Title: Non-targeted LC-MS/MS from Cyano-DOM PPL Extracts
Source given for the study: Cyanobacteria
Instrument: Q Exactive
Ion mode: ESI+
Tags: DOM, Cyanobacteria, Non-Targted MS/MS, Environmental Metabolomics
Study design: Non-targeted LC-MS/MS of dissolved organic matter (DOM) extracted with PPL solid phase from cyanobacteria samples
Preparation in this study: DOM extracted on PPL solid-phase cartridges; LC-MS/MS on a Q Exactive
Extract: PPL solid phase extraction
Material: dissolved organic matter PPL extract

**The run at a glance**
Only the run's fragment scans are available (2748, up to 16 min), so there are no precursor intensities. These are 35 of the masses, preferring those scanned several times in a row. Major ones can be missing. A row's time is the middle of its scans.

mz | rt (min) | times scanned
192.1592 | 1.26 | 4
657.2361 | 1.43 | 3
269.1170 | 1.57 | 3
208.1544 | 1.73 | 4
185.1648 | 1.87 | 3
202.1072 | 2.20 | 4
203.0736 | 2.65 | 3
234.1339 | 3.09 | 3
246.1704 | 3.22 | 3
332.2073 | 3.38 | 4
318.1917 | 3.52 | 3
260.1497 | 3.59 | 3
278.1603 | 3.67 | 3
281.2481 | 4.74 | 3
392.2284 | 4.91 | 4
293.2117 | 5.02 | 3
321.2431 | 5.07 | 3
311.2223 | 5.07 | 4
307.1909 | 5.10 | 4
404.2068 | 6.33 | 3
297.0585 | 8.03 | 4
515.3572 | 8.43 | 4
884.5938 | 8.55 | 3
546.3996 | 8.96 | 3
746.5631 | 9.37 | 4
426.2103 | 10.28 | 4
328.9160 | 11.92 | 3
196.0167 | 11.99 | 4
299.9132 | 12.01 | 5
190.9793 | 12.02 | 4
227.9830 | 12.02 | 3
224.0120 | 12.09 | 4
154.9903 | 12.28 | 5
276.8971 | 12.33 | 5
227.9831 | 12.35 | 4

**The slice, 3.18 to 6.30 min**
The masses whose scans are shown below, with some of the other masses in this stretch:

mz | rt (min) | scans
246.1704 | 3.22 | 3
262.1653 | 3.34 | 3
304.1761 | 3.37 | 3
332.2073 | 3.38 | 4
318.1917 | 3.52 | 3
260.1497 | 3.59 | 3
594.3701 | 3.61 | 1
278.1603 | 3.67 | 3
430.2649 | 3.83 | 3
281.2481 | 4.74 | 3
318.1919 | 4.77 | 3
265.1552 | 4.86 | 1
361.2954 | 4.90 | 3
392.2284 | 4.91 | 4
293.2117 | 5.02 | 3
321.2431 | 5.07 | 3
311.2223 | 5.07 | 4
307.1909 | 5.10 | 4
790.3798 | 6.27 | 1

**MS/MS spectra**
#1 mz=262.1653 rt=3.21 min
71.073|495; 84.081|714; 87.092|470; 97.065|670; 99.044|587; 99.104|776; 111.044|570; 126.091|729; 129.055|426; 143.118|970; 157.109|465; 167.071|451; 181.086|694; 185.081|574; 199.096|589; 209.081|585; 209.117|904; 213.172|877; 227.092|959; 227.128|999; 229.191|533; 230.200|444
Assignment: Ion formula probably C12H24NO5+. (p = 0.82).
Peak assignments: 97.065 = C6H9O+ loss of C6H15NO4 | 99.044 = C5H7O2+ loss of C7H17NO3 | 111.044 = C6H7O2+ | 129.055 = C6H9O3+ loss of C6H15NO2 | 167.071 = C9H11O3+ | 181.086 = C10H13O3+ | 185.081 = C9H13O4+ | 199.096 = C10H15O4+ | 209.117 = C12H17O3+ loss of 2 H2O + NH3 | 227.128 = C12H19O4+ loss of H2O + NH3

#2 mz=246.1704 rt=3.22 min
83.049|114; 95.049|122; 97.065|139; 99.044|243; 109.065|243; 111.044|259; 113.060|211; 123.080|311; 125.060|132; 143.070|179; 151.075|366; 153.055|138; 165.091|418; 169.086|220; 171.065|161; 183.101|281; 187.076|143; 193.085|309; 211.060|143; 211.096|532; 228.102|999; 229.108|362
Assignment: Ion C12H24NO4+, likely [M+NH4]+ of C12H20O4; structure open. This scan alone may not settle the call. (p = 0.92).
Peak assignments: 83.049 = C5H7O+ loss of C7H17NO3 | 95.049 = C6H7O+ | 97.065 = C6H9O+ loss of C6H15NO3 | 99.044 = C5H7O2+ loss of C7H17NO2 | 109.065 = C7H9O+ | 111.044 = C6H7O2+ | 113.060 = C6H9O2+ loss of C6H15NO2 | 123.080 = C8H11O+ | 125.060 = C7H9O2+ | 143.070 = C7H11O3+ loss of C5H13NO | 151.075 = C9H11O2+ | 165.091 = C10H13O2+ | 169.086 = C9H13O3+ | 183.101 = C10H15O3+

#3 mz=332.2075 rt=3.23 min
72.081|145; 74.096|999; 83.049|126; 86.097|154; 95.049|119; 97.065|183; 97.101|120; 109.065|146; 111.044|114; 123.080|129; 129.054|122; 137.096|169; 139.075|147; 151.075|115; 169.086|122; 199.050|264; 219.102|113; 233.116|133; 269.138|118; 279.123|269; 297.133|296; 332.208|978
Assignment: Ion formula probably C16H30NO6+. This scan alone may not settle the call. (p = 0.88).
Peak assignments: 83.049 = C5H7O+ | 95.049 = C6H7O+ | 97.065 = C6H9O+ | 97.101 = C7H13+ | 109.065 = C7H9O+ | 111.044 = C6H7O2+ | 123.080 = C8H11O+ | 129.054 = C6H9O3+ | 137.096 = C9H13O+ loss of C7H17NO5 | 139.075 = C8H11O2+ loss of C8H19NO4 | 151.075 = C9H11O2+ | 169.086 = C9H13O3+ loss of C7H17NO3 | 219.102 = C13H15O3+ | 233.116 = C14H17O3+ | 269.138 = C14H21O5+ | 332.208 = precursor

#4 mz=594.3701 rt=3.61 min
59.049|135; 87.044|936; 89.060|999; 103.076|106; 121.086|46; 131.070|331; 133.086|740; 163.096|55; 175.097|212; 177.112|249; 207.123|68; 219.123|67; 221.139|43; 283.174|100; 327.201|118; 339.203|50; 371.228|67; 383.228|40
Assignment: Ion C25H56NO14+, likely [M+NH4]+ of C25H52O14; structure open. (p = 0.81).
Peak assignments: 59.049 = C3H7O+ | 87.044 = C4H7O2+ | 89.060 = C4H9O2+ | 103.076 = C5H11O2+ | 121.086 = C5H13O3+ | 131.070 = C6H11O3+ | 133.086 = C6H13O3+ | 163.096 = C7H15O4+ | 175.097 = C8H15O4+ | 177.112 = C8H17O4+ | 207.123 = C9H19O5+ | 219.123 = C10H19O5+ | 221.139 = C10H21O5+ | 283.174 = C12H27O7+ | 327.201 = C14H31O8+ | 371.228 = C16H35O9+

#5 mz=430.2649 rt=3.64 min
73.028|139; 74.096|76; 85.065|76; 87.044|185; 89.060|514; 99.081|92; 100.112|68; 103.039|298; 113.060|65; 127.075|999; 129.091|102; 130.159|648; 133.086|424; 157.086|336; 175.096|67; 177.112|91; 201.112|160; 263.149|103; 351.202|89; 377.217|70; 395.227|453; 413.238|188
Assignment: The ion is C18H40NO10+. (p = 0.97).
Peak assignments: 73.028 = C3H5O2+ | 85.065 = C5H9O+ | 87.044 = C4H7O2+ | 89.060 = C4H9O2+ | 99.081 = C6H11O+ | 103.039 = C4H7O3+ | 113.060 = C6H9O2+ | 127.075 = C7H11O2+ | 129.091 = C7H13O2+ | 133.086 = C6H13O3+ | 157.086 = C8H13O3+ | 175.096 = C8H15O4+ | 177.112 = C8H17O4+ | 201.112 = C10H17O4+ | 351.202 = C16H31O8+ | 377.217 = C18H33O8+ loss of 2 H2O + NH3 | 395.227 = C18H35O9+ loss of H2O + NH3 | 413.238 = C18H37O10+ loss of NH3

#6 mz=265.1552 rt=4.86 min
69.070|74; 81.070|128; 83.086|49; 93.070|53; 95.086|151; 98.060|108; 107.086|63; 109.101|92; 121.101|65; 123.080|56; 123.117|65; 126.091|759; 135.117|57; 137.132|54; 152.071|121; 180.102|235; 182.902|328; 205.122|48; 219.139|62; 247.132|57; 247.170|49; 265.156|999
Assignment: The ion is C14H21N2O3+. Another ion of the same compound would help confirm this. (p = 0.92).
Peak assignments: 69.070 = C5H9+ loss of C9H12N2O3 | 81.070 = C6H9+ loss of C8H12N2O3 | 83.086 = C6H11+ loss of C8H10N2O3 | 93.070 = C7H9+ loss of C7H12N2O3 | 95.086 = C7H11+ loss of C7H10N2O3 | 98.060 = C5H8NO+ loss of C9H13NO2 | 107.086 = C8H11+ loss of C6H10N2O3 | 109.101 = C8H13+ loss of C6H8N2O3 | 121.101 = C9H13+ loss of C5H8N2O3 | 123.080 = C8H11O+ loss of C6H10N2O2 | 123.117 = C9H15+ loss of C5H6N2O3 | 126.091 = C7H12NO+ loss of C7H9NO2 | 135.117 = C10H15+ loss of C4H6N2O3 | 137.132 = C10H17+ loss of C4H4N2O3 | 152.071 = C8H10NO2+ loss of C6H11NO | 180.102 = C10H14NO2+ loss of C4H7NO | 205.122 = C13H17O2+ loss of CH4N2O | 265.156 = precursor

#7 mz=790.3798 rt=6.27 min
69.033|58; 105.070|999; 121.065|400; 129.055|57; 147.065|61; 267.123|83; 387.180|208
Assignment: Ion C44H56NO12+, likely [2M+NH4]+ of C22H26O6; structure open. Another ion of the same compound would help confirm this. (p = 0.90).
Peak assignments: 69.033 = C4H5O+ | 105.070 = C8H9+ | 121.065 = C8H9O+ | 129.055 = C6H9O3+ | 147.065 = C6H11O4+ | 267.123 = C14H19O5+ | 387.180 = C22H27O6+

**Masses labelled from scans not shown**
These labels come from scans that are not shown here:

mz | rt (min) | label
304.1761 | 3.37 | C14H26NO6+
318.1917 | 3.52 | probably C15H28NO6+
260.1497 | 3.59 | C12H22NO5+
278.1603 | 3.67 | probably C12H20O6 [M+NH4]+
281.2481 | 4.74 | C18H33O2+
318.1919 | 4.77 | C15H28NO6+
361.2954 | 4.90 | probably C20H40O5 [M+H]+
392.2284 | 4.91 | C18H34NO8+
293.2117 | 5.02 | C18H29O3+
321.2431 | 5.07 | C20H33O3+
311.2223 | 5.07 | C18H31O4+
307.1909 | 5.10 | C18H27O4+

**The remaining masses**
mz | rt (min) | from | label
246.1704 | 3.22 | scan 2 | probably C12H20O4 [M+NH4]+
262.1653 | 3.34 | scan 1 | tentatively C12H24NO5+
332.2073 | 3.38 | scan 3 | tentatively C16H30NO6+
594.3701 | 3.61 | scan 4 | probably C25H52O14 [M+NH4]+
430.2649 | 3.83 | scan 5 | C18H40NO10+, in a PEG-type series, so probably a contaminant
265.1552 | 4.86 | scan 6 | probably C14H21N2O3+
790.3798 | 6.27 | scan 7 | probably C22H26O6 [2M+NH4]+